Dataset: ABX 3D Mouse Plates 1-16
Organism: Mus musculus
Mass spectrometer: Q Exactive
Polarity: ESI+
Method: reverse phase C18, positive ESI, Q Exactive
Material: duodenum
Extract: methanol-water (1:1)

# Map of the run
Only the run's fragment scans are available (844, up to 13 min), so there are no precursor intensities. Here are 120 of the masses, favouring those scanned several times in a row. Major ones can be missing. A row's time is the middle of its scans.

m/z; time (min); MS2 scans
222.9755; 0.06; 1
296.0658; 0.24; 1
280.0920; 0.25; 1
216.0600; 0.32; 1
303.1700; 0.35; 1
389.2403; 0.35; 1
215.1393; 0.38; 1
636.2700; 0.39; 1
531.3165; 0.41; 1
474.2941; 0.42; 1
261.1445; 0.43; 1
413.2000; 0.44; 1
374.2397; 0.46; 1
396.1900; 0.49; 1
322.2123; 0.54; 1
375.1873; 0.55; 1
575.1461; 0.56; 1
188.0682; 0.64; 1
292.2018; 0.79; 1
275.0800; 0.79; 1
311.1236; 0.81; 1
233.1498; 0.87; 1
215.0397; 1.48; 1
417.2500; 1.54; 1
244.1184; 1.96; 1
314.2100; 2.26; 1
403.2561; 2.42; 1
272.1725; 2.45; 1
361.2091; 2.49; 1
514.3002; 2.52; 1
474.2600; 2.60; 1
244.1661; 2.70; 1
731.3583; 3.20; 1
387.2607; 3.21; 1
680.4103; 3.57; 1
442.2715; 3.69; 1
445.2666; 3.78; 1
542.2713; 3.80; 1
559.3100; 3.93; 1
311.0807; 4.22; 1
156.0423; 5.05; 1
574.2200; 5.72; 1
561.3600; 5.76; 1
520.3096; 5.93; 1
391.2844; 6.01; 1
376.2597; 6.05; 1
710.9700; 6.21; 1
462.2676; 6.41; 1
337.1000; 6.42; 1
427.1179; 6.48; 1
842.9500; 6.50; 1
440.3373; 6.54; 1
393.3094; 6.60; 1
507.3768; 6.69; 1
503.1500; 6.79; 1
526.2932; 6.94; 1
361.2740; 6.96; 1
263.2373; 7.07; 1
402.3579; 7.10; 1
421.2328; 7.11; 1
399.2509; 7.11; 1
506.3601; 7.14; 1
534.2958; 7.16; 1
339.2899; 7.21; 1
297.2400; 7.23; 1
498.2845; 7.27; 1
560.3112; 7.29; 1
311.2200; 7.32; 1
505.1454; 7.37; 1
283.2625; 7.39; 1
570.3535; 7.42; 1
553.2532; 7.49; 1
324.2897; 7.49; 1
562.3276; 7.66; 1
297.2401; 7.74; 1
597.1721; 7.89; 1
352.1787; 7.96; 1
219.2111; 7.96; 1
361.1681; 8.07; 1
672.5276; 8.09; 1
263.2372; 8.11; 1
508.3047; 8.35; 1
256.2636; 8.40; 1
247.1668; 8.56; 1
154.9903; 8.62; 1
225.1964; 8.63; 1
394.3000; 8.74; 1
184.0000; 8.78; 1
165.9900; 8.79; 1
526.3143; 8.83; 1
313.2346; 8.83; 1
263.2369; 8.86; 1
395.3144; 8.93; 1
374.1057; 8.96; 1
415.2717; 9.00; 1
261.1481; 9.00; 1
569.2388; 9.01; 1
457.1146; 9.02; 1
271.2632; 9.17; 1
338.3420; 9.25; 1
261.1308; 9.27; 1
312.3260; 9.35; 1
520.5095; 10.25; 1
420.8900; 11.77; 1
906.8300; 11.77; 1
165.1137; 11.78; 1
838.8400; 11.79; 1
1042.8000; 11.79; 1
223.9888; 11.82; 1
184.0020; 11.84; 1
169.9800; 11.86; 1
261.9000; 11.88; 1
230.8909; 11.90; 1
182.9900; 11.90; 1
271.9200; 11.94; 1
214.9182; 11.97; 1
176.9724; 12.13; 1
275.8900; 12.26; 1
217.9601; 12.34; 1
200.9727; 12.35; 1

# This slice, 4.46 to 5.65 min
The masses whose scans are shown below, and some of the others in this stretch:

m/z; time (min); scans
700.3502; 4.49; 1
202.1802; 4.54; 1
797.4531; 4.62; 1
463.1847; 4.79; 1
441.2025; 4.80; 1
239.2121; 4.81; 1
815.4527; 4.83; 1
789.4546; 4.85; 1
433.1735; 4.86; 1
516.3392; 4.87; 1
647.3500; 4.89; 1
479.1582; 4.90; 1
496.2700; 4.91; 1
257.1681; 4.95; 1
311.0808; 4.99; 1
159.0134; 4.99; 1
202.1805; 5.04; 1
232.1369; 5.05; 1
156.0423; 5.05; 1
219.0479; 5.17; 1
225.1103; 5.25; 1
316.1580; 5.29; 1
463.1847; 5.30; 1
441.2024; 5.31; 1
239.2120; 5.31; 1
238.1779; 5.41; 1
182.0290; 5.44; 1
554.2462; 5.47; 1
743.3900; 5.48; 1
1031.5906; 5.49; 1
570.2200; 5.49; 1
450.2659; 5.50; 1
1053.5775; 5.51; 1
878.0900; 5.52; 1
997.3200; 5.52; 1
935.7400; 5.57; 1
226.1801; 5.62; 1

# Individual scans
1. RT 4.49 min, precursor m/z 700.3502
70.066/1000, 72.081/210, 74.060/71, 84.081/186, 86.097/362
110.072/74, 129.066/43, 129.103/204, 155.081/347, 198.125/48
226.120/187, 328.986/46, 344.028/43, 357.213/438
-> Composition C30H50N7O12+; not identified further.
Peak assignments: 70.066 C4H8N+; 72.081 C4H10N+; 74.060 C3H8NO+; 84.081 C5H10N+; 86.097 C5H12N+; 110.072 C5H8N3+; 129.066 C5H9N2O2+; 129.103 C6H13N2O+; 155.081 C7H11N2O2+; 198.125 C9H16N3O2+

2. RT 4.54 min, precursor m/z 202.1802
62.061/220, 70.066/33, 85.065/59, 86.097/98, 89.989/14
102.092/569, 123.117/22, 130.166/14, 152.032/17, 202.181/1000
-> Likely 4-Hydroxy-1-(2-hydroxyethyl)-2,2,6,6-tetramethylpiperidine, CC1(C)CC(O)CC(C)(C)N1CCO (C11H23NO2, [M+H]+). Likely class: Piperidines.
Candidates for C11H23NO2 [M+H]+, with the chance of each: 4-Hydroxy-1-(2-hydroxyethyl)-2,2,6,6-tetramethylpiperidine, CC1(C)CC(O)CC(C)(C)N1CCO, p=0.77; 1-(2-hydroxyethyl)-2,2,5,6-tetramethylpiperidin-4-ol, CC1C(O)CC(C)(C)N(CCO)C1C, p=0.04; 1-(2-hydroxyethyl)-2,2,5,5-tetramethylpiperidin-4-ol, CC1(C)CN(CCO)C(C)(C)CC1O, p=0.04; other, p=0.15
Peak assignments: 62.061 C2H8NO+ (loss of C9H16O); 70.066 C4H8N+ (loss of C7H16O2); 85.065 C5H9O+ (loss of C6H15NO); 86.097 C5H12N+ (loss of C6H12O2); 102.092 C5H12NO+ (loss of C6H12O); 202.181 C11H24NO2+ (precursor)

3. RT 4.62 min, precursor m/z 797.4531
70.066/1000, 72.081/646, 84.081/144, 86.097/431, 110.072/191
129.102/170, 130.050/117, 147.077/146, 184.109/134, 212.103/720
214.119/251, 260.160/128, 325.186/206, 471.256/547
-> C35H61N10O11+; most likely C35H60N10O11 as [M+H]+. No structure assigned. Likely class: Polypeptides.
Peak assignments: 70.066 C4H8N+; 72.081 C4H10N+; 84.081 C5H10N+; 86.097 C5H12N+; 110.072 C5H8N3+; 129.102 C6H13N2O+; 130.050 C5H8NO3+; 147.077 C5H11N2O3+; 184.109 C8H14N3O2+; 212.103 C9H14N3O3+; 214.119 C9H16N3O3+; 260.160 C11H22N3O4+; 325.186 C14H29O8+

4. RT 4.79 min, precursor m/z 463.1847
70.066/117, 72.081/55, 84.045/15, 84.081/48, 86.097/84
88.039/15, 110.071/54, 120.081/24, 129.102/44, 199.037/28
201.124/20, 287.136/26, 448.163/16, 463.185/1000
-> [M+Na]+ of C24H28N2O6; best candidate, uncertain: Diferuloyl putrescine, COc1cc(C=CC(=O)NCCCCNC(=O)C=Cc2ccc(O)c(OC)c2)ccc1O. Likely class: Cinnamic acids and derivatives.
Candidates for C24H28N2O6 [M+Na]+, with the chance of each: Diferuloyl putrescine, COc1cc(C=CC(=O)NCCCCNC(=O)C=Cc2ccc(O)c(OC)c2)ccc1O, p=0.66; COc1ccc(C=CC(=O)NCCCCNC(=O)C=Cc2ccc(OC)c(O)c2)cc1O, p=0.05; other, p=0.29
Peak assignments: 70.066 C4H8N+; 72.081 C4H10N+; 84.045 C4H6NO+; 84.081 C5H10N+; 86.097 C5H12N+; 88.039 C3H6NO2+; 120.081 C8H10N+; 129.102 C6H13N2O+; 199.037 C10H8NaO3+; 201.124 C9H17N2O3+; 287.136 C14H20N2NaO3+ (loss of C10H8O3); 448.163 C23H25N2NaO6+•; 463.185 C24H28N2NaO6+ (precursor)

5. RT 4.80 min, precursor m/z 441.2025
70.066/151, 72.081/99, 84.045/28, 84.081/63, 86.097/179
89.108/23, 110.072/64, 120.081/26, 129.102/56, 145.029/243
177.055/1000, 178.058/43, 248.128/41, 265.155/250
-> Elutes with scan 4, and the two masses fit one molecule, C24H28N2O6, as [M+Na]+ there and [M+H]+ here. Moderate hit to Diferuloyl putrescine, COc1cc(C=CC(=O)NCCCCNC(=O)C=Cc2ccc(O)c(OC)c2)ccc1O; C24H28N2O6 as [M+H]+. The formula is firmer than the structure. Belongs to Benzenoids > Phenols.
Peak assignments: 145.029 C9H5O2+; 177.055 C10H9O3+; 248.128 C14H18NO3+ (loss of C10H11NO3); 265.155 C14H21N2O3+ (loss of C10H8O3)

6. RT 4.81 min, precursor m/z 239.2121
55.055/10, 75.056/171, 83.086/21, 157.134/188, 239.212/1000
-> C14H27N2O+; most likely C14H26N2O as [M+H]+. No structure assigned.
Peak assignments: 55.055 C4H7+ (loss of C10H20N2O); 75.056 C2H7N2O+ (loss of C12H20); 83.086 C6H11+ (loss of C8H16N2O); 157.134 C8H17N2O+ (loss of C6H10); 239.212 C14H27N2O+ (precursor)

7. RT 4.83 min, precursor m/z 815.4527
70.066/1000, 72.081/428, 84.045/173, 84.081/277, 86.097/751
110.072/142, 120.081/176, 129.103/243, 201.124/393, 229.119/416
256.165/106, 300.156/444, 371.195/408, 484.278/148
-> Small ions: 129.103 C6H13N2O+, 120.081 C8H10N+, 110.072 C5H8N3+, 86.097 C5H12N+, 84.081 C5H10N+, 84.045 C4H6NO+, 72.081 C4H10N+, 70.066 C4H8N+. No formula scored well. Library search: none.

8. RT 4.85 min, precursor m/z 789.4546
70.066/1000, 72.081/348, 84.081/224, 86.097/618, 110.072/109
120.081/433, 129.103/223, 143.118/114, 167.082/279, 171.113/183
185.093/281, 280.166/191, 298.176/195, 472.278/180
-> C38H61N8O10+; most likely C38H60N8O10 as [M+H]+. No structure assigned. Likely class: Polypeptides.
Peak assignments: 70.066 C4H8N+; 72.081 C4H10N+; 84.081 C5H10N+; 86.097 C5H12N+; 110.072 C5H8N3+; 120.081 C8H10N+; 129.103 C6H13N2O+; 143.118 C7H15N2O+; 167.082 C8H11N2O2+; 171.113 C8H15N2O2+; 185.093 C8H13N2O3+; 280.166 C14H22N3O3+; 298.176 C14H24N3O4+; 472.278 C21H38N5O7+

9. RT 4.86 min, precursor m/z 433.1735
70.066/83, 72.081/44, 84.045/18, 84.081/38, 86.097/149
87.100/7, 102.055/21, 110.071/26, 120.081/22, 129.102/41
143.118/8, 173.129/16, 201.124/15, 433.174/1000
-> Best ion formula, uncertain: C23H26N2NaO5+.
Peak assignments: 70.066 C4H8N+; 72.081 C4H10N+; 84.045 C4H6NO+; 84.081 C5H10N+; 86.097 C5H12N+; 102.055 C4H8NO2+; 120.081 C8H10N+; 129.102 C6H13N2O+; 143.118 C7H15N2O+; 173.129 C8H17N2O2+; 201.124 C9H17N2O3+; 433.174 C23H26N2NaO5+ (precursor)

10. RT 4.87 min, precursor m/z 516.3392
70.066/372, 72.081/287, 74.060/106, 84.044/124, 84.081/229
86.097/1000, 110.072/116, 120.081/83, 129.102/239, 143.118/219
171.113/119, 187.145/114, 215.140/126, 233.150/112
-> C24H46N5O7+; most likely C24H45N5O7 as [M+H]+. No structure assigned. Likely class: Carboxylic acids and derivatives.
Peak assignments: 70.066 C4H8N+; 72.081 C4H10N+; 74.060 C3H8NO+; 84.044 C4H6NO+; 84.081 C5H10N+; 86.097 C5H12N+; 110.072 C5H8N3+; 120.081 C8H10N+; 129.102 C6H13N2O+; 143.118 C7H15N2O+; 171.113 C8H15N2O2+; 187.145 C9H19N2O2+; 215.140 C10H19N2O3+; 233.150 C10H21N2O4+

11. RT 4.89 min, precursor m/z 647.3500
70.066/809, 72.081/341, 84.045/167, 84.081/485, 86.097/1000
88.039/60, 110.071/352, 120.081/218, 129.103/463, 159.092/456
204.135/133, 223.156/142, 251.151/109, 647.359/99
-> Small ions: 159.092 C10H11N2+, 129.103 C6H13N2O+, 120.081 C8H10N+, 110.071 C5H8N3+, 88.039 C3H6NO2+, 86.097 C5H12N+, 84.081 C5H10N+, 84.045 C4H6NO+, 72.081 C4H10N+, 70.066 C4H8N+. No formula scored well. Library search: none.

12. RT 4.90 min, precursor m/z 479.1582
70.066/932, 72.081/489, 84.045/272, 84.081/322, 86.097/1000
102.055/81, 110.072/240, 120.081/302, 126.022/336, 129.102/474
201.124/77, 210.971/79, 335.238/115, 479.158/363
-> Small ions: 129.102 C6H13N2O+, 120.081 C8H10N+, 110.072 C5H8N3+, 102.055 C4H8NO2+, 86.097 C5H12N+, 84.081 C5H10N+, 84.045 C4H6NO+, 72.081 C4H10N+, 70.066 C4H8N+. No formula scored well. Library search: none.

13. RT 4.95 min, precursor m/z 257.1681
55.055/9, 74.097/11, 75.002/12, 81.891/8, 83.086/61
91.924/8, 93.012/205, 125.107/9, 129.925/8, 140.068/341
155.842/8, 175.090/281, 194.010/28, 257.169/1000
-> C13H25N2OS+; most likely C13H24N2OS as [M+H]+. No structure assigned.
Candidates for C13H24N2OS [M+H]+, with the chance of each: ON(C(=S)NC1CCCCC1)C1CCCCC1, p=0.09; OSC(=NC1CCCCC1)NC1CCCCC1 (in silico), p=0.03; other, p=0.88
Peak assignments: 83.086 C6H11+ (loss of C7H14N2OS); 175.090 C7H15N2OS+ (loss of C6H10); 257.169 C13H25N2OS+ (precursor)

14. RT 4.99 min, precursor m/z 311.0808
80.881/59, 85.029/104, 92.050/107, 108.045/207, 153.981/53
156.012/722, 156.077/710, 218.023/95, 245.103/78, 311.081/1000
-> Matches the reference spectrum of Sulfadimethoxine. Formula C12H14N4O4S, ion [M+H]+, structure COc1cc(NS(=O)(=O)c2ccc(N)cc2)nc(OC)n1. Could also be Sulfadoxine (COc1ncnc(NS(=O)(=O)c2ccc(N)cc2)c1OC).
Peak assignments: 92.050 C6H6N+; 108.045 C6H6NO+; 156.012 C6H6NO2S+ (loss of C6H9N3O2); 156.077 C6H10N3O2+ (loss of C6H5NO2S); 218.023 C6H8N3O4S+ (loss of C6H7N); 245.103 C12H13N4O2+ (loss of H2O2S); 311.081 C12H15N4O4S+ (precursor)

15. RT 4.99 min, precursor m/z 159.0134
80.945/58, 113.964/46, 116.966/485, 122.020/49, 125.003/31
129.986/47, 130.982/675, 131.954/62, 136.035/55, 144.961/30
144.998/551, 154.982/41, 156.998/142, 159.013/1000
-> Likely inorganic or metal-containing ion.

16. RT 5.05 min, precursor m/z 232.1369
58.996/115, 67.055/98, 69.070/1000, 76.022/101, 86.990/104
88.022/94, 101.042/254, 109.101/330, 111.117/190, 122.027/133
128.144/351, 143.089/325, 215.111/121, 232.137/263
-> C11H22NO2S+; most likely C11H21NO2S as [M+H]+. No structure assigned. Likely class: Carboxylic acids and derivatives.
Candidates for C11H21NO2S [M+H]+, with the chance of each: 2-heptan-3-yl-1,3-thiazolidine-4-carboxylic acid, CCCCC(CC)C1NC(C(=O)O)CS1, p=0.29; 2-heptyl-1,3-thiazolidine-4-carboxylic acid, CCCCCCCC1NC(C(=O)O)CS1, p=0.18; CCCCCC(C)C1NC(C(=O)O)CS1 (in silico), p=0.03; other, p=0.50
Peak assignments: 58.996 C2H3S+ (loss of C9H19NO2); 67.055 C5H7+ (loss of C6H15NO2S); 69.070 C5H9+ (loss of C6H13NO2S); 76.022 C2H6NS+ (loss of C9H16O2); 86.990 C3H3OS+ (loss of C8H19NO); 88.022 C3H6NS+ (loss of C8H16O2); 101.042 C5H9S+ (loss of C6H13NO2); 109.101 C8H13+ (loss of C3H9NO2S); 111.117 C8H15+ (loss of C3H7NO2S); 122.027 C3H8NO2S+ (loss of C8H14); 128.144 C8H18N+ (loss of C3H4O2S); 143.089 C8H15S+ (loss of C3H7NO2); 215.111 C11H19O2S+ (loss of NH3); 232.137 C11H22NO2S+ (precursor)

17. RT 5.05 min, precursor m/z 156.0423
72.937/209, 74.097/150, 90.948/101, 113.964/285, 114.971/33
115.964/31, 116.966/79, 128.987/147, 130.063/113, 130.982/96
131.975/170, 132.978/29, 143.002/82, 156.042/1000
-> No formula scored well. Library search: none.

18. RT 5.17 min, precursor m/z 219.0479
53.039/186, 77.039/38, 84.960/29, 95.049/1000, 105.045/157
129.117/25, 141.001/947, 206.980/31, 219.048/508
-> Likely Diphenylsulfone, O=S(=O)(c1ccccc1)c1ccccc1 (C12H10O2S, [M+H]+).
Candidates for C12H10O2S [M+H]+, with the chance of each: Diphenylsulfone, O=S(=O)(c1ccccc1)c1ccccc1, p=0.90; other, p=0.10
Peak assignments: 53.039 C4H5+ (loss of C8H6O2S); 95.049 C6H7O+ (loss of C6H4OS); 141.001 C6H5O2S+ (*S(=O)(=O)c1ccccc1); 219.048 C12H11O2S+ (precursor)

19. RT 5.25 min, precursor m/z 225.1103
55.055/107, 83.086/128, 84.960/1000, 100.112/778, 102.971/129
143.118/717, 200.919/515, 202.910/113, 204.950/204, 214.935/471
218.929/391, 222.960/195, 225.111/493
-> Small ions: 143.118 C7H15N2O+, 83.086 C6H11+, 55.055 C4H7+. No formula scored well. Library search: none.

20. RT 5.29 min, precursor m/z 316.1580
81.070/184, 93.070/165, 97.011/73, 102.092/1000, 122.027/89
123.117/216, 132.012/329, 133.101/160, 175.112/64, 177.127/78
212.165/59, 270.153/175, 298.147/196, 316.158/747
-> C15H26NO4S+; most likely C15H25NO4S as [M+H]+. No structure assigned.
Candidates for C15H25NO4S [M+H]+, with the chance of each: O=C(O)CCCCCCCC=CCC1NC(C(=O)O)CS1 (in silico), p=0.12; other, p=0.88
Peak assignments: 81.070 C6H9+; 93.070 C7H9+; 97.011 C5H5S+; 102.092 C5H12NO+; 122.027 C3H8NO2S+ (loss of C12H18O2); 123.117 C9H15+ (loss of C6H11NO4S); 132.012 C4H6NO2S+ (loss of C11H20O2); 133.101 C10H13+ (loss of C5H13NO4S); 175.112 C12H15O+; 177.127 C12H17O+ (loss of C3H9NO3S); 212.165 C12H22NO2+ (loss of C3H4O2S); 270.153 C14H24NO2S+ (loss of CH2O2); 298.147 C15H24NO3S+ (loss of H2O); 316.158 C15H26NO4S+ (precursor)

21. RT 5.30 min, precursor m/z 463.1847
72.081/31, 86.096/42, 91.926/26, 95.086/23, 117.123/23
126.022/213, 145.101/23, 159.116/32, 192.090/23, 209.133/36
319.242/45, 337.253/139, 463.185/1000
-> Likely Diferuloyl putrescine, COc1cc(C=CC(=O)NCCCCNC(=O)C=Cc2ccc(O)c(OC)c2)ccc1O (C24H28N2O6, [M+Na]+). Likely class: Cinnamic acids and derivatives. This ion alone may not settle the call.
Peak assignments: 72.081 C4H10N+; 86.096 C5H12N+; 95.086 C7H11+; 145.101 C11H13+; 159.116 C12H15+; 192.090 C10H12N2O2+•; 209.133 C16H17+; 463.185 C24H28N2NaO6+ (precursor)

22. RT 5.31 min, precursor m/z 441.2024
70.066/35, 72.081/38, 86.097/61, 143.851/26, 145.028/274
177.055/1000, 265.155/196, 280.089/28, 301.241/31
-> Elutes with scan 21, and together they fit one molecule, C24H28N2O6, as [M+Na]+ there and [M+H]+ here. Best structure, with high confidence: Diferuloyl putrescine, COc1cc(C=CC(=O)NCCCCNC(=O)C=Cc2ccc(O)c(OC)c2)ccc1O (C24H28N2O6, [M+H]+). Likely class: Cinnamic acids and derivatives.
Candidates for C24H28N2O6 [M+H]+, with the chance of each: Diferuloyl putrescine, COc1cc(C=CC(=O)NCCCCNC(=O)C=Cc2ccc(O)c(OC)c2)ccc1O, p=0.95; other, p=0.05
Peak assignments: 86.097 C5H12N+; 145.028 C9H5O2+; 177.055 C10H9O3+ feruloyl acylium; 265.155 C14H21N2O3+ (*NCCCCNC(=O)C=Cc1ccc(O)c(OC)c1)

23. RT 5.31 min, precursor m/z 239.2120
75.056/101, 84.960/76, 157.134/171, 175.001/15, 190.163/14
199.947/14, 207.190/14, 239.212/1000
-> C14H27N2O+; most likely C14H26N2O as [M+H]+. No structure assigned. Likely class: Carboxylic acids and derivatives.
Peak assignments: 75.056 C2H7N2O+ (loss of C12H20); 157.134 C8H17N2O+ (loss of C6H10); 239.212 C14H27N2O+ (precursor)

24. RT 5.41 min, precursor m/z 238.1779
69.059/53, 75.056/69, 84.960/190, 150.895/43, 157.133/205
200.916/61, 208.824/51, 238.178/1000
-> Small ions: 75.056 C2H7N2O+. No formula scored well. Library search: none.

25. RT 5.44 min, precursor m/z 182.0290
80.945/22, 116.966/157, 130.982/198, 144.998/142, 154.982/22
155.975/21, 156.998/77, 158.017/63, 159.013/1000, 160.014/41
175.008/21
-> Likely inorganic or metal-containing ion. This scan alone may not settle the call.

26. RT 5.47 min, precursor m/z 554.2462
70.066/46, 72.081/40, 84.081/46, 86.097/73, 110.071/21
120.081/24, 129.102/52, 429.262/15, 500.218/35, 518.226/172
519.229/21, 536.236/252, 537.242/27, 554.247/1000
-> Neutral losses: H2O to 536.236, 2 H2O to 518.226. Small ions: 129.102 C6H13N2O+, 120.081 C8H10N+, 110.071 C5H8N3+, 86.097 C5H12N+, 84.081 C5H10N+, 72.081 C4H10N+, 70.066 C4H8N+. No formula scored well. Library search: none.

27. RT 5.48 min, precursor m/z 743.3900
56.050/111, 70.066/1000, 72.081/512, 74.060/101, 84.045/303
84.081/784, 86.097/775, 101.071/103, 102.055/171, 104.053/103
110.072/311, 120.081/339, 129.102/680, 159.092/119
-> Small ions: 159.092 C10H11N2+, 129.102 C6H13N2O+, 120.081 C8H10N+, 110.072 C5H8N3+, 102.055 C4H8NO2+, 101.071 C4H9N2O+, 86.097 C5H12N+, 84.081 C5H10N+, 84.045 C4H6NO+, 74.060 C3H8NO+, 72.081 C4H10N+, 70.066 C4H8N+, 56.050 C3H6N+. No formula scored well. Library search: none.

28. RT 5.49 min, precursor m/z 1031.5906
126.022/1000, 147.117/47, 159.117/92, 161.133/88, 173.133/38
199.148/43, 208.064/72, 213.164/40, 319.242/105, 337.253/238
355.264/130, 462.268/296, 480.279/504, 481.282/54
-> Composition C52H91N2O14S2+; not identified further. Likely class: Steroids and steroid derivatives.
Peak assignments: 126.022 C2H8NO3S+; 147.117 C11H15+; 159.117 C12H15+; 161.133 C12H17+; 199.148 C15H19+; 208.064 C7H14NO4S+; 213.164 C16H21+; 355.264 C24H35O2+; 462.268 C26H40NO4S+; 480.279 C26H42NO5S+

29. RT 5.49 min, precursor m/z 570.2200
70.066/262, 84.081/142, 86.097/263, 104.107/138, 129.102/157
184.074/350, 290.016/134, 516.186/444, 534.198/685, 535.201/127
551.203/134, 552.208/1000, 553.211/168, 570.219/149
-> Small ions: 129.102 C6H13N2O+, 104.107 C5H14NO+, 86.097 C5H12N+, 84.081 C5H10N+, 70.066 C4H8N+. Candidate ion formulas, none certain: C27H32N5O9+, score 0.29. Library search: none.

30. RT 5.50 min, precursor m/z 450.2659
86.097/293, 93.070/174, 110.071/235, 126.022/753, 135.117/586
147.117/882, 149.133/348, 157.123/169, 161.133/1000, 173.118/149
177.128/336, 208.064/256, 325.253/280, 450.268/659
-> [M+H-2H2O]+ of C25H43NO6S; a weak lead is CC(CC(=O)NCCS(=O)(=O)O)C1CCC2C3C(O)CC4CC(O)CCC4(C)C3CCC12C or something close to it. Likely class: Steroids and steroid derivatives.
Peak assignments: 86.097 C5H12N+; 93.070 C7H9+; 126.022 C2H8NO3S+; 135.117 C10H15+; 147.117 C11H15+; 149.133 C11H17+; 157.123 C9H17O2+; 161.133 C12H17+; 173.118 C9H17O3+; 177.128 C12H17O+; 208.064 C7H14NO4S+; 325.253 C23H33O+ (loss of C2H7NO3S); 450.268 C25H40NO4S+ (precursor)

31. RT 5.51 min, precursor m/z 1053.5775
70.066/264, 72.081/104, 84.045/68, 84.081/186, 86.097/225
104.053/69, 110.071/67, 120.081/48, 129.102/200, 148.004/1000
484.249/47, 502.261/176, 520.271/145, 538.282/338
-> Composition C52H90N2NaO14S2+; not identified further. Likely class: Steroids and steroid derivatives.
Candidates for C26H45NO7S [2M+Na]+, with the chance of each: taurohyocholic acid, CC(CCC(=O)NCCS(=O)(=O)O)C1CCC2C3C(O)C(O)C4CC(O)CCC4(C)C3CCC12C, p=0.13; Taurocholic acid, CC(CCC(=O)NCCS(=O)(=O)O)C1CCC2C3C(O)CC4CC(O)CCC4(C)C3CC(O)C12C, p=0.07; other, p=0.80
Peak assignments: 70.066 C4H8N+; 72.081 C4H10N+; 84.045 C4H6NO+; 84.081 C5H10N+; 86.097 C5H12N+; 104.053 C4H10NS+; 120.081 C8H10N+; 129.102 C6H13N2O+

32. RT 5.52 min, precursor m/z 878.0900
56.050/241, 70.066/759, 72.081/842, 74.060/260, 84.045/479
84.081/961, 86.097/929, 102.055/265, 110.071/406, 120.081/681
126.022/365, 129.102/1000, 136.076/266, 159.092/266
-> Small ions: 159.092 C10H11N2+, 136.076 C8H10NO+, 129.102 C6H13N2O+, 120.081 C8H10N+, 110.071 C5H8N3+, 102.055 C4H8NO2+, 86.097 C5H12N+, 84.081 C5H10N+, 84.045 C4H6NO+, 74.060 C3H8NO+, 72.081 C4H10N+, 70.066 C4H8N+, 56.050 C3H6N+. No formula scored well. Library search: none.

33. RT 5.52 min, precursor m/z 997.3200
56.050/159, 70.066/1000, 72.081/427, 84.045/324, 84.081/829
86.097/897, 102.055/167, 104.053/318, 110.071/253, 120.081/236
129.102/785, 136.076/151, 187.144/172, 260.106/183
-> Small ions: 136.076 C8H10NO+, 129.102 C6H13N2O+, 120.081 C8H10N+, 110.071 C5H8N3+, 102.055 C4H8NO2+, 86.097 C5H12N+, 84.081 C5H10N+, 84.045 C4H6NO+, 72.081 C4H10N+, 70.066 C4H8N+, 56.050 C3H6N+. No formula scored well. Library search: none.

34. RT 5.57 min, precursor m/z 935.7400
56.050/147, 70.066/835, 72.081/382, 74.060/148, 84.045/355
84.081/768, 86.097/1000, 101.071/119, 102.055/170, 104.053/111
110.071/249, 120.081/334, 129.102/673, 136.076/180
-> Small ions: 136.076 C8H10NO+, 129.102 C6H13N2O+, 120.081 C8H10N+, 110.071 C5H8N3+, 102.055 C4H8NO2+, 101.071 C4H9N2O+, 86.097 C5H12N+, 84.081 C5H10N+, 84.045 C4H6NO+, 74.060 C3H8NO+, 72.081 C4H10N+, 70.066 C4H8N+, 56.050 C3H6N+. No formula scored well. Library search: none.

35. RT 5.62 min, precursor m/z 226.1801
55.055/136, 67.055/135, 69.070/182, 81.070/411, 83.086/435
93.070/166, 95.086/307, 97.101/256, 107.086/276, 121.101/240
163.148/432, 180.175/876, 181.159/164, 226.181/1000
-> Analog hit: FA 13:1;O2 | [M+H-H2O]+ | delta -0.9840 | +HN -O. 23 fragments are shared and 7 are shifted. That gives C13H24NO2+. Most simply O replaced by NH (such as acid to amide), position undetermined. The scaffold is a hypothesis.
Peak assignments: 55.055 C4H7+ (loss of C9H17NO2); 67.055 C5H7+ (loss of C8H17NO2); 69.070 C5H9+ (loss of C8H15NO2); 81.070 C6H9+ (loss of C7H15NO2); 83.086 C6H11+ (loss of C7H13NO2); 93.070 C7H9+ (loss of C6H15NO2); 95.086 C7H11+ (loss of C6H13NO2); 97.101 C7H13+ (loss of C6H11NO2); 107.086 C8H11+ (loss of C5H13NO2); 121.101 C9H13+ (loss of C4H11NO2); 163.148 C12H19+ (loss of CH5NO2); 180.175 C12H22N+ (loss of CH2O2); 181.159 C12H21O+ (loss of CH3NO); 226.181 C13H24NO2+ (precursor)

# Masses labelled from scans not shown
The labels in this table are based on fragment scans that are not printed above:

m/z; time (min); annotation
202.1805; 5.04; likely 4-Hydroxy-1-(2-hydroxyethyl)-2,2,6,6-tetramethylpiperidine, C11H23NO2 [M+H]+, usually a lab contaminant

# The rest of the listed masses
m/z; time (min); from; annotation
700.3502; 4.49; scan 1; C30H50N7O12+
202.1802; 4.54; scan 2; likely 4-Hydroxy-1-(2-hydroxyethyl)-2,2,6,6-tetramethylpiperidine, C11H23NO2 [M+H]+, usually a lab contaminant
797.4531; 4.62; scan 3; probably C35H60N10O11 [M+H]+
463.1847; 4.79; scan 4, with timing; probably [M+Na]+ of the molecule that gives 441.2025 (tentatively Diferuloyl putrescine or an isomer)
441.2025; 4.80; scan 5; tentatively Diferuloyl putrescine or an isomer, C24H28N2O6 [M+H]+
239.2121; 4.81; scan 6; probably C14H26N2O [M+H]+
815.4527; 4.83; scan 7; unlabelled
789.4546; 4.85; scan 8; probably C38H60N8O10 [M+H]+
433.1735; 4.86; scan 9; tentatively C23H26N2NaO5+
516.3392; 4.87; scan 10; probably C24H45N5O7 [M+H]+
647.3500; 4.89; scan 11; unlabelled
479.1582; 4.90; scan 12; unlabelled
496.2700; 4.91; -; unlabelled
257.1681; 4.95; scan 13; probably C13H24N2OS [M+H]+
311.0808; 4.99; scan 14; putatively Sulfadimethoxine or an isomer, C12H14N4O4S [M+H]+, often an added standard
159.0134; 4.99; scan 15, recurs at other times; probably an inorganic or metal-containing ion (perhaps background, or a peak's tail)
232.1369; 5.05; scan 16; probably C11H21NO2S [M+H]+
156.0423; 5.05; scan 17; unlabelled
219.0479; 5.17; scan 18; likely Diphenylsulfone, C12H10O2S [M+H]+, usually a lab contaminant
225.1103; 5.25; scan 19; unlabelled
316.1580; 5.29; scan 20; probably C15H25NO4S [M+H]+
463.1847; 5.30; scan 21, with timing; probably [M+Na]+ of the molecule that gives 441.2024 (Diferuloyl putrescine)
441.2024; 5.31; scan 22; Diferuloyl putrescine, C24H28N2O6 [M+H]+
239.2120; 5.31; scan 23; probably C14H26N2O [M+H]+
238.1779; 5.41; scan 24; unlabelled
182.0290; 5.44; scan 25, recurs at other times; probably an inorganic or metal-containing ion (perhaps background, or a peak's tail)
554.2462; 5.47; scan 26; unlabelled
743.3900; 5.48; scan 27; unlabelled
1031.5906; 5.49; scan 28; C52H91N2O14S2+
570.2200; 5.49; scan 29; unlabelled
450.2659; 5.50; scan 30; tentatively CC(CC(=O)NCCS(=O)(=O)O)C1CCC2C3C(O)CC4CC(O)CCC4(C)C3CCC12C or an isomer, C25H43NO6S [M+H-2H2O]+
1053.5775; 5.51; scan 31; C52H90N2NaO14S2+
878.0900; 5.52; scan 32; unlabelled
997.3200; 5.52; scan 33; unlabelled
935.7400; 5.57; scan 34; unlabelled
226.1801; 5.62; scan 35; C13H24NO2+

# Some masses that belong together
- At 4.80 min, 2 masses probably come from one molecule, tentatively Diferuloyl putrescine or an isomer (C24H28N2O6): 441.2025 [M+H]+ and 463.1847 [M+Na]+.
- At 5.31 min, 2 masses probably come from one molecule, Diferuloyl putrescine (C24H28N2O6): 441.2024 [M+H]+ and 463.1847 [M+Na]+.